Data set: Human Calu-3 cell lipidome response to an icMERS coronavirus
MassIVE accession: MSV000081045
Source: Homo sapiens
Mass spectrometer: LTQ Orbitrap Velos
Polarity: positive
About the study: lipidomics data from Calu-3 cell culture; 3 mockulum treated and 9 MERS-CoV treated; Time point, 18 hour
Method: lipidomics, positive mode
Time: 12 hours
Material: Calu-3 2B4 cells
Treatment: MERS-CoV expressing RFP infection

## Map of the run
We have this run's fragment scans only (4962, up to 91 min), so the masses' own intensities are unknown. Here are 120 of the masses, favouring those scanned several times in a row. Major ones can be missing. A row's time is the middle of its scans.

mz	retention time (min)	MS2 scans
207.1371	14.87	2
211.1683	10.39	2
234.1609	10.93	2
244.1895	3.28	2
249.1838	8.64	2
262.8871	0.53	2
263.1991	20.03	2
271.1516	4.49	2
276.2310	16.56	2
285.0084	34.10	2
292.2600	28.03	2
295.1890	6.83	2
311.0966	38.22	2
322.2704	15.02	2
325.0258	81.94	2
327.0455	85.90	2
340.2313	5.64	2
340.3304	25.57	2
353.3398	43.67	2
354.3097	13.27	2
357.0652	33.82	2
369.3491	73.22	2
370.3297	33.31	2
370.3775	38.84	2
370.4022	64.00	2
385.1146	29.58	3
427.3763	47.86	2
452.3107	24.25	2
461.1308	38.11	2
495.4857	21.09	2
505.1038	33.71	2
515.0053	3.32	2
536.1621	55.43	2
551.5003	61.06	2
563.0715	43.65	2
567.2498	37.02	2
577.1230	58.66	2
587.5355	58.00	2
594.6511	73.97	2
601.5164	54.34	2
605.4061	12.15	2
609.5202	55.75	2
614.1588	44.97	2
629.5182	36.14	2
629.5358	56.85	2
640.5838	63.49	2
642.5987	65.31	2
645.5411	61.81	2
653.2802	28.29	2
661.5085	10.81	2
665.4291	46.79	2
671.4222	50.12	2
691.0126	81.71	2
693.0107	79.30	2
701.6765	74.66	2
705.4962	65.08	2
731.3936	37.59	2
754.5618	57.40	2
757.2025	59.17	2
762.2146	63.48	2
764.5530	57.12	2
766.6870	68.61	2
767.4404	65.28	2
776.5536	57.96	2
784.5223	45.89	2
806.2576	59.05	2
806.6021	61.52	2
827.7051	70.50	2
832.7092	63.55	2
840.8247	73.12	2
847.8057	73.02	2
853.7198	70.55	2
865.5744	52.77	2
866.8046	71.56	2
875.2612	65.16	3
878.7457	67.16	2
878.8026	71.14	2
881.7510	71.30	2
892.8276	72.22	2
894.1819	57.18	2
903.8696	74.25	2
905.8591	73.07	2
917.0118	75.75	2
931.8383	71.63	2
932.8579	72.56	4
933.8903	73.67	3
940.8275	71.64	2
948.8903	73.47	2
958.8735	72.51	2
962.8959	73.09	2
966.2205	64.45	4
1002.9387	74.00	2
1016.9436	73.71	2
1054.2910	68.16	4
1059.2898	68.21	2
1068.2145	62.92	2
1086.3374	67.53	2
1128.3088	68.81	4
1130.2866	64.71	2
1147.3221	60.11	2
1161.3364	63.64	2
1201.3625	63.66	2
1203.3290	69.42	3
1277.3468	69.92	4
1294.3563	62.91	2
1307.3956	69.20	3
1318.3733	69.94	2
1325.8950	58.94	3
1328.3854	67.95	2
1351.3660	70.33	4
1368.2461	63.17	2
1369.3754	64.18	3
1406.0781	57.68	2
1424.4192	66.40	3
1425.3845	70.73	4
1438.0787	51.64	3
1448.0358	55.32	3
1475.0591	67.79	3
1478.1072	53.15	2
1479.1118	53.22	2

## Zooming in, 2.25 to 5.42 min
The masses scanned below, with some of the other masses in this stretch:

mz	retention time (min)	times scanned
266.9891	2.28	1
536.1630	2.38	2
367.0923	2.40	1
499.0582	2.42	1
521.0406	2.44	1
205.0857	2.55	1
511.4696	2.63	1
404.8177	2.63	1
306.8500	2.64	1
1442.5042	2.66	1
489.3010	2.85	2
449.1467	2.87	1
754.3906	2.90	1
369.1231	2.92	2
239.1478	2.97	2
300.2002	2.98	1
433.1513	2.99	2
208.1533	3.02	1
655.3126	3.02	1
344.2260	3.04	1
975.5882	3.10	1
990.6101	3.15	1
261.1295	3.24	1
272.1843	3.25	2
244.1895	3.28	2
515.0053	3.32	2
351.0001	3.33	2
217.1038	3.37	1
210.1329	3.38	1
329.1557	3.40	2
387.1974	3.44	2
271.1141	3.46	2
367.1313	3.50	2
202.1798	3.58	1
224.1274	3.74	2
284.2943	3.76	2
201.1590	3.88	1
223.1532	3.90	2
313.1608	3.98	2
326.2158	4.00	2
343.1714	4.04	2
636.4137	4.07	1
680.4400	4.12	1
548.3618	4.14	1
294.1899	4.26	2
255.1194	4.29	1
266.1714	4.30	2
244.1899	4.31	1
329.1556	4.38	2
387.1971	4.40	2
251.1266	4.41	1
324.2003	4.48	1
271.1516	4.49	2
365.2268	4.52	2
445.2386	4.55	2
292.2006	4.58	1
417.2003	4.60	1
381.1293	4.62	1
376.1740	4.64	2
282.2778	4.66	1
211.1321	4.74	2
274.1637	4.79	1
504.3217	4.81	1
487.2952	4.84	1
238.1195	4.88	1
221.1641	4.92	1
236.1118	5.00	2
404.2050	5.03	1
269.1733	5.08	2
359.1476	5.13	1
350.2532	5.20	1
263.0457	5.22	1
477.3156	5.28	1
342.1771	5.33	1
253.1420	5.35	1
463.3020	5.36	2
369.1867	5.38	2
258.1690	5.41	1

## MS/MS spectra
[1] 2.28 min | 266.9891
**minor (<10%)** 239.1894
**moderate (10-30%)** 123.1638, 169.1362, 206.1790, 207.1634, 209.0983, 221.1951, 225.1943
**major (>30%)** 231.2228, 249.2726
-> Unassigned.

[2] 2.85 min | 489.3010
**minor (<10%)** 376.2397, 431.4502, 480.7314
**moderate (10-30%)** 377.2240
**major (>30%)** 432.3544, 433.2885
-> Best ion formula, uncertain: C29H44O4P+. The selected precursor is its M+2 isotope peak.

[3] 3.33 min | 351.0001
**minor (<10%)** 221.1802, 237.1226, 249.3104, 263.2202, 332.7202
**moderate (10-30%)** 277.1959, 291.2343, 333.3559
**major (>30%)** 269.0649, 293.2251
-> Likely salt cluster ion: C8H12O8Na5+. This scan alone may not settle the call.

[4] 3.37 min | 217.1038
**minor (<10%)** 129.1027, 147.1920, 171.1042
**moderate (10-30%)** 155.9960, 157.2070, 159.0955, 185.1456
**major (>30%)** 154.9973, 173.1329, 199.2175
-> Unassigned.

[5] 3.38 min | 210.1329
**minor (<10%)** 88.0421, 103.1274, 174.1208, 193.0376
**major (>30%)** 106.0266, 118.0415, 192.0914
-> Ion formula C8H20NO5+; adduct and structure open. This scan alone may not settle the call. Much of the strong signal is not assigned to this ion.

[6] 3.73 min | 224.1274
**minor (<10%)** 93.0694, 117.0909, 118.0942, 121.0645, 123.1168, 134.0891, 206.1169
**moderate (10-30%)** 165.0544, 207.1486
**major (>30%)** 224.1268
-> Ion formula C12H18NO3+; adduct and structure open. This scan alone may not settle the call.
Peaks: 93.0694 C7H9+; 117.0909 C6H13O2+; 121.0645 C8H9O+; 123.1168 C9H15+; 165.0544 C9H9O3+; 206.1169 C12H16NO2+; 224.1268 C12H18NO3+ (precursor)

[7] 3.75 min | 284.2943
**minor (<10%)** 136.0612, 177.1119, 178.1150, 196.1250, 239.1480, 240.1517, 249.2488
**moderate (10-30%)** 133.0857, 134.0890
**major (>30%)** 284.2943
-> Unknown.

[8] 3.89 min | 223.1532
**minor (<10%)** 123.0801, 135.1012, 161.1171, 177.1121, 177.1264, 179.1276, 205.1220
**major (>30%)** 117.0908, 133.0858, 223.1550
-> Tentatively 3,6,9,12-Tetraoxatetradecan-1-ol, CCOCCOCCOCCOCCO (C10H22O5, [M+H]+). Class: Organooxygen compounds.
Peaks: 117.0908 C6H13O2+; 133.0858 C6H13O3+; 135.1012 C6H15O3+; 161.1171 C8H17O3+; 177.1121 C8H17O4+; 179.1276 C8H19O4+; 223.1550 C10H23O5+ (precursor)
Possible structures for C10H22O5 [M+H]+ (probability): 3,6,9,12-Tetraoxatetradecan-1-ol, CCOCCOCCOCCOCCO: 68%; not listed: 32%

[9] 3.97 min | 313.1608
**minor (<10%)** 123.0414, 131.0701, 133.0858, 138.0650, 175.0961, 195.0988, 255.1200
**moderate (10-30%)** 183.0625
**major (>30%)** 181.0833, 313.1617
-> C14H26NaO6+; most likely C14H26O6 as [M+Na]+. No structure assigned.
Peaks: 123.0414 C5H8NaO2+; 131.0701 C6H11O3+; 133.0858 C6H13O3+; 175.0961 C8H15O4+; 181.0833 C8H14NaO3+; 183.0625 C7H12NaO4+; 195.0988 C9H16NaO3+; 255.1200 C11H20NaO5+; 313.1617 C14H26NaO6+ (precursor)

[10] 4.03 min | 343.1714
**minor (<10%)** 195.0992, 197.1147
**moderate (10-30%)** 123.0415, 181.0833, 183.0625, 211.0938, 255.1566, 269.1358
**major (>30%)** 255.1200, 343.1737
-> Losses from the precursor: C6H10O4 to 197.1147. Formula candidates: C15H28NaO7+ 0.13.

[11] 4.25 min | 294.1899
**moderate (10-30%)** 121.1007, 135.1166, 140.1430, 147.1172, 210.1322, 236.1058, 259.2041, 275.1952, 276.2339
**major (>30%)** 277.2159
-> Best ion formula, uncertain: C13H28NO6+. Another ion of the same compound would help confirm this.

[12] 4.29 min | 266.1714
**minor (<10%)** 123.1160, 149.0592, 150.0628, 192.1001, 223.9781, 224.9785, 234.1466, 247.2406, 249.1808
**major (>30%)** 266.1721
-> Ion formula C13H25NNaO3+; adduct and structure open. Another ion of the same compound would help confirm this.

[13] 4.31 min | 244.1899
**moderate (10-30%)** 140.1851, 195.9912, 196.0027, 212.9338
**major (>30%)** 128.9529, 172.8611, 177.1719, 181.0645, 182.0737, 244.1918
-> Best ion formula, uncertain: C13H26NO3+. This scan alone may not settle the call.

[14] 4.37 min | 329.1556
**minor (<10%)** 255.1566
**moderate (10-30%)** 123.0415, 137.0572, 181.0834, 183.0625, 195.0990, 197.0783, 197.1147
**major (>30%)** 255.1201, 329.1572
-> Losses from the precursor: C2H2O3 to 255.1566, C5H8O4 to 197.1147. Formula candidates: C14H26NaO7+ 0.20.

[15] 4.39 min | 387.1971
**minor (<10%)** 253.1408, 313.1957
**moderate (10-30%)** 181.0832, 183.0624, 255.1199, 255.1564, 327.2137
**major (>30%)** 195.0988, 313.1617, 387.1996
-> C17H32NaO8+; most likely C17H32O8 as [M+Na]+. No structure assigned.
Peaks: 181.0832 C8H14NaO3+; 183.0624 C7H12NaO4+; 195.0988 C9H16NaO3+; 253.1408 C12H22NaO4+; 255.1199 C11H20NaO5+; 255.1564 C12H24NaO4+; 313.1617 C14H26NaO6+; 387.1996 C17H32NaO8+ (precursor)

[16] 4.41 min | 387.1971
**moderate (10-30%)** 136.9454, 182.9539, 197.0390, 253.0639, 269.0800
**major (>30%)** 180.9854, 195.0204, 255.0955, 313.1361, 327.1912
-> Best ion formula, uncertain: C17H32NaO8+. This scan alone may not settle the call. Much of the strong signal is not assigned to this ion.

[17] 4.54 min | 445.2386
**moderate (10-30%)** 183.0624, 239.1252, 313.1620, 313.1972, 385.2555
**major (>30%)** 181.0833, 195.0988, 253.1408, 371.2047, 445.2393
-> Best ion formula, uncertain: C20H38NaO9+.
Peaks: 181.0833 C8H14NaO3+; 183.0624 C7H12NaO4+; 195.0988 C9H16NaO3+; 239.1252 C11H20NaO4+; 253.1408 C12H22NaO4+; 313.1620 C14H26NaO6+; 313.1972 C15H30NaO5+; 445.2393 C20H38NaO9+ (precursor)

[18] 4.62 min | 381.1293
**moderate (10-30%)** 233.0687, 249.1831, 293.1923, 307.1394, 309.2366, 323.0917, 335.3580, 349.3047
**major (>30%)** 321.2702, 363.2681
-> Best ion formula, uncertain: C20H22NaO6+. This scan alone may not settle the call.

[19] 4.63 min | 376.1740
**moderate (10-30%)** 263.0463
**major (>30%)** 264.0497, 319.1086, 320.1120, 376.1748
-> Best ion formula, uncertain: C20H26NO6+. This scan alone may not settle the call.
Peaks: 264.0497 C12H10NO6+; 320.1120 C16H18NO6+; 376.1748 C20H26NO6+ (precursor)

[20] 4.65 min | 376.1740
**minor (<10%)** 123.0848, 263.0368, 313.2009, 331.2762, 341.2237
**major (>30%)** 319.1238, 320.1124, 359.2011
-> Best ion formula, uncertain: C20H26NO6+. This scan alone may not settle the call. Much of the strong signal is not assigned to this ion.

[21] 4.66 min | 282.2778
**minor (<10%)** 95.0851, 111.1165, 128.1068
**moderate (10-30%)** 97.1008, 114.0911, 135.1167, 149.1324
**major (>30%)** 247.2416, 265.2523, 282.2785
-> Tentatively the lipid FA 18:1 amide (C18H35NO, [M+H]+).
Peaks: 95.0851 C7H11+; 97.1008 C7H13+; 111.1165 C8H15+; 114.0911 C6H12NO+; 128.1068 C7H14NO+; 135.1167 C10H15+; 149.1324 C11H17+; 247.2416 C18H31+; 265.2523 C18H33O+; 282.2785 C18H36NO+ (precursor)

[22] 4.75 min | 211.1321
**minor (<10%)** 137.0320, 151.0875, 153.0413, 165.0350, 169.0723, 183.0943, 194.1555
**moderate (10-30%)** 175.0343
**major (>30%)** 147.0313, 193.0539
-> Ion formula C12H19O3+; adduct and structure open. This scan alone may not settle the call. Much of the strong signal is not assigned to this ion.

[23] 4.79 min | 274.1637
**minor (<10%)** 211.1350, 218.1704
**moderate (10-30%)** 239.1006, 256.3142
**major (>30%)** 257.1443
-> Ion formula C13H24NO5+; adduct and structure open. This scan alone may not settle the call. Much of the strong signal is not assigned to this ion.

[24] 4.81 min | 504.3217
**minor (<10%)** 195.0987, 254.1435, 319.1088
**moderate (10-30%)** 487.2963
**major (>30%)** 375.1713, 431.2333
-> Best ion formula, uncertain: C29H47NO4P+.
Peaks: 319.1088 C17H20O4P+; 375.1713 C21H28O4P+; 431.2333 C25H36O4P+; 487.2963 C29H44O4P+
Possible structures for C29H43O4P [M+NH4]+ (probability): CC(C)(C)c1cc2c(c(C(C)(C)C)c1)OP(=O)(O)Oc1c(cc(C(C)(C)C)cc1C(C)(C)C)C2: 47%; not listed: 53%

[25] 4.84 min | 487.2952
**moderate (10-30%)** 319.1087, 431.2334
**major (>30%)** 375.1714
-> Tentatively CC(C)(C)c1cc2c(c(C(C)(C)C)c1)OP(=O)(O)Oc1c(cc(C(C)(C)C)cc1C(C)(C)C)C2 (C29H43O4P, [M+H]+). Class: Organic phosphoric acids and derivatives.
Peaks: 319.1087 C17H20O4P+; 375.1714 C21H28O4P+; 431.2334 C25H36O4P+
Possible structures for C29H43O4P [M+H]+ (probability): CC(C)(C)c1cc2c(c(C(C)(C)C)c1)OP(=O)(O)Oc1c(cc(C(C)(C)C)cc1C(C)(C)C)C2: 54%; CC(C)(C)c1ccc2c(C(C)(C)C)c1Cc1c(C(C)(C)C)ccc(c1C(C)(C)C)OP(=O)(O)O2: 4%; COP1(=O)Oc2c(cc(C(C)(C)C)cc2C(C)(C)C)-c2cc(C(C)(C)C)cc(C(C)(C)C)c2O1: 4%; CC(C)(C)c1cc2c(c(C(C)(C)C)c1)Cc1c(cc(C(C)(C)C)cc1C(C)(C)C)OP(=O)(O)O2: 4%; not listed: 34%

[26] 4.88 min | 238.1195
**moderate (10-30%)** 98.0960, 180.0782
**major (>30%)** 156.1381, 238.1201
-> Low-mass fragments fit 156.1381 C9H18NO+, 98.0960 C6H12N+.

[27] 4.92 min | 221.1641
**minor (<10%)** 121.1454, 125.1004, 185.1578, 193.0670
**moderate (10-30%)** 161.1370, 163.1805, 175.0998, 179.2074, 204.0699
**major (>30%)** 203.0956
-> Best ion formula, uncertain: C13H21N2O+. This scan alone may not settle the call. Much of the strong signal is not assigned to this ion.

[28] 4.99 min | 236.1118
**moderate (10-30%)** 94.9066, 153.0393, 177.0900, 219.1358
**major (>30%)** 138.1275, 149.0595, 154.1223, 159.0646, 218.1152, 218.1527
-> Best ion formula, uncertain: C9H18NO6+. This scan alone may not settle the call.

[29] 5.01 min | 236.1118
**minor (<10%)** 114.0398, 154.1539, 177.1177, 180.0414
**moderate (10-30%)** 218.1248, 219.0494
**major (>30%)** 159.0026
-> Best ion formula, uncertain: C9H18NO6+. This scan alone may not settle the call. Much of the strong signal is not assigned to this ion.

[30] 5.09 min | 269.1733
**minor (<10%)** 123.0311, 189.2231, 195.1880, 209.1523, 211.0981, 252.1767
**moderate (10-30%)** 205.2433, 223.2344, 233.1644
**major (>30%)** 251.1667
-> Best ion formula, uncertain: C15H25O4+.

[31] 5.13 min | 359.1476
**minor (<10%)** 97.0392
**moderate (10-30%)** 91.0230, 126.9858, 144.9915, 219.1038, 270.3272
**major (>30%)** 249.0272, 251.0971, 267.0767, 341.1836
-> Ion formula C20H23O6+; adduct and structure open. This scan alone may not settle the call. Much of the strong signal is not assigned to this ion.

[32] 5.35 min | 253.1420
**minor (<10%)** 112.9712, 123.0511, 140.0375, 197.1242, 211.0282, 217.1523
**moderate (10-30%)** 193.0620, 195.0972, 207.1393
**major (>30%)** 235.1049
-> Ion formula C14H21O4+; adduct and structure open. This scan alone may not settle the call. Much of the strong signal is not assigned to this ion.

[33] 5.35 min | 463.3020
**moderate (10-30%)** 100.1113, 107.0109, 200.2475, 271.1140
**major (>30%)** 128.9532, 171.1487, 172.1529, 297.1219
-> Low-mass fragments fit 171.1487 C9H19N2O+, 100.1113 C6H14N+.

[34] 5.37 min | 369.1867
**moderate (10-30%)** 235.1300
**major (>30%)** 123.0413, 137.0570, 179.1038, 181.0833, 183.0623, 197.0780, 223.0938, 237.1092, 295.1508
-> C17H30NaO7+; most likely C17H30O7 as [M+Na]+. No structure assigned.
Peaks: 123.0413 C5H8NaO2+; 137.0570 C6H10NaO2+; 179.1038 C9H16NaO2+; 181.0833 C8H14NaO3+; 183.0623 C7H12NaO4+; 197.0780 C8H14NaO4+; 223.0938 C10H16NaO4+; 235.1300 C12H20NaO3+; 237.1092 C11H18NaO4+; 295.1508 C14H24NaO5+

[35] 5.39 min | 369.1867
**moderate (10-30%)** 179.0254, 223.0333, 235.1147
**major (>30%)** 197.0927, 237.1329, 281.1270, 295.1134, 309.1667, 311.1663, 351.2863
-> Best ion formula, uncertain: C17H30NaO7+. This scan alone may not settle the call.

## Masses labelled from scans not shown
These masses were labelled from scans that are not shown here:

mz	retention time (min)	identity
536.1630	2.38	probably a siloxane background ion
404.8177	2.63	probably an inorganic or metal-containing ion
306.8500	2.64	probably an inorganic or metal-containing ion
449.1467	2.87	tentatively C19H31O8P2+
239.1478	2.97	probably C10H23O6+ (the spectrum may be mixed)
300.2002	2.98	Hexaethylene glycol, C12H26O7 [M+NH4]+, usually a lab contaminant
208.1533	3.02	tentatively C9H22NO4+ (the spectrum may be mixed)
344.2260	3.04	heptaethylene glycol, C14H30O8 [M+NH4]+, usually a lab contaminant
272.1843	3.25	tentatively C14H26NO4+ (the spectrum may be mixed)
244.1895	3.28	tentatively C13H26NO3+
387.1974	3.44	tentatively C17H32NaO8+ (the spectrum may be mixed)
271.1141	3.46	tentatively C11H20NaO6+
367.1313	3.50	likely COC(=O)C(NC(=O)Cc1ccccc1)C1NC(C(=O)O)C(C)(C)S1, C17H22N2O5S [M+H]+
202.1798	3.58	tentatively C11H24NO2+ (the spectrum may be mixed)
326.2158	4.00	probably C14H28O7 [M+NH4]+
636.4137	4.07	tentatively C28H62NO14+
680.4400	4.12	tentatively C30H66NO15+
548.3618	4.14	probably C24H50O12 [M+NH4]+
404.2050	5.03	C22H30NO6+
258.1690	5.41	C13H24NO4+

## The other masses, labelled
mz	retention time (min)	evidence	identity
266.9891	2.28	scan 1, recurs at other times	unknown (perhaps background, or a peak's tail)
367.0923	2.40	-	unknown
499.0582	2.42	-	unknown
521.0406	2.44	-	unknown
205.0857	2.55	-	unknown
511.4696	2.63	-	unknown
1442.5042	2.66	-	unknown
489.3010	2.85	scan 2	perhaps an isotope peak of C29H44O4P+
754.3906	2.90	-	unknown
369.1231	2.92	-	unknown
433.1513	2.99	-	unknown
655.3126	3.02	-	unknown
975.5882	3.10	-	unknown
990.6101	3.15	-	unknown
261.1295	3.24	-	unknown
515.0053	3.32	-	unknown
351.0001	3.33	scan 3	probably a salt cluster ion
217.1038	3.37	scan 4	unknown
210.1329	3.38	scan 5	probably C8H20NO5+ (the spectrum may be mixed)
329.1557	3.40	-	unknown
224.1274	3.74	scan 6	probably C12H18NO3+
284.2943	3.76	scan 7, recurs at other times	unknown (perhaps background, or a peak's tail)
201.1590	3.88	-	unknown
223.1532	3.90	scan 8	tentatively 3,6,9,12-Tetraoxatetradecan-1-ol, C10H22O5 [M+H]+, usually a lab contaminant
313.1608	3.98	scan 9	probably C14H26O6 [M+Na]+
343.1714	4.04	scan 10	unknown
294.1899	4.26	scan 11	tentatively C13H28NO6+
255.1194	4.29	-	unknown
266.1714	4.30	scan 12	probably C13H25NNaO3+
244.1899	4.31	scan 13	tentatively C13H26NO3+
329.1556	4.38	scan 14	unknown
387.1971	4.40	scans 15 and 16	probably C17H32O8 [M+Na]+
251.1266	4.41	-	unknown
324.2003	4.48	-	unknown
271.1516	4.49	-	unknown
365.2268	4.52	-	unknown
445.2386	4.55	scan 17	tentatively C20H38NaO9+
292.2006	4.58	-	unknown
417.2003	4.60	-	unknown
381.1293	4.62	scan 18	tentatively C20H22NaO6+
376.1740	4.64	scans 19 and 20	tentatively C20H26NO6+
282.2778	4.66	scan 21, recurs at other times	tentatively FA 18:1 amide, C18H35NO [M+H]+, usually a lab contaminant (perhaps background, or a peak's tail)
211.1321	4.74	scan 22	probably C12H19O3+ (the spectrum may be mixed)
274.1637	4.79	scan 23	probably C13H24NO5+ (the spectrum may be mixed)
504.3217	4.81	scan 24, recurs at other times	tentatively C29H47NO4P+ (perhaps background, or a peak's tail)
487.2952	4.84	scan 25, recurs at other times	tentatively CC(C)(C)c1cc2c(c(C(C)(C)C)c1)OP(=O)(O)Oc1c(cc(C(C)(C)C)cc1C(C)(C)C)C2, C29H43O4P [M+H]+, usually a lab contaminant (perhaps background, or a peak's tail)
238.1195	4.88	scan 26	unknown
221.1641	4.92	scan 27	tentatively C13H21N2O+ (the spectrum may be mixed)
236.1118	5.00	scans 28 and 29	tentatively C9H18NO6+
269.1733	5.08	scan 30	tentatively C15H25O4+
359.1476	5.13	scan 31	probably C20H23O6+ (the spectrum may be mixed)
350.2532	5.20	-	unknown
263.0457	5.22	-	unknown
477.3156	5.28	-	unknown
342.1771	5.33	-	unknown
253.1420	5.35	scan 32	probably C14H21O4+ (the spectrum may be mixed)
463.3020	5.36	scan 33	unknown
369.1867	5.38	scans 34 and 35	probably C17H30O7 [M+Na]+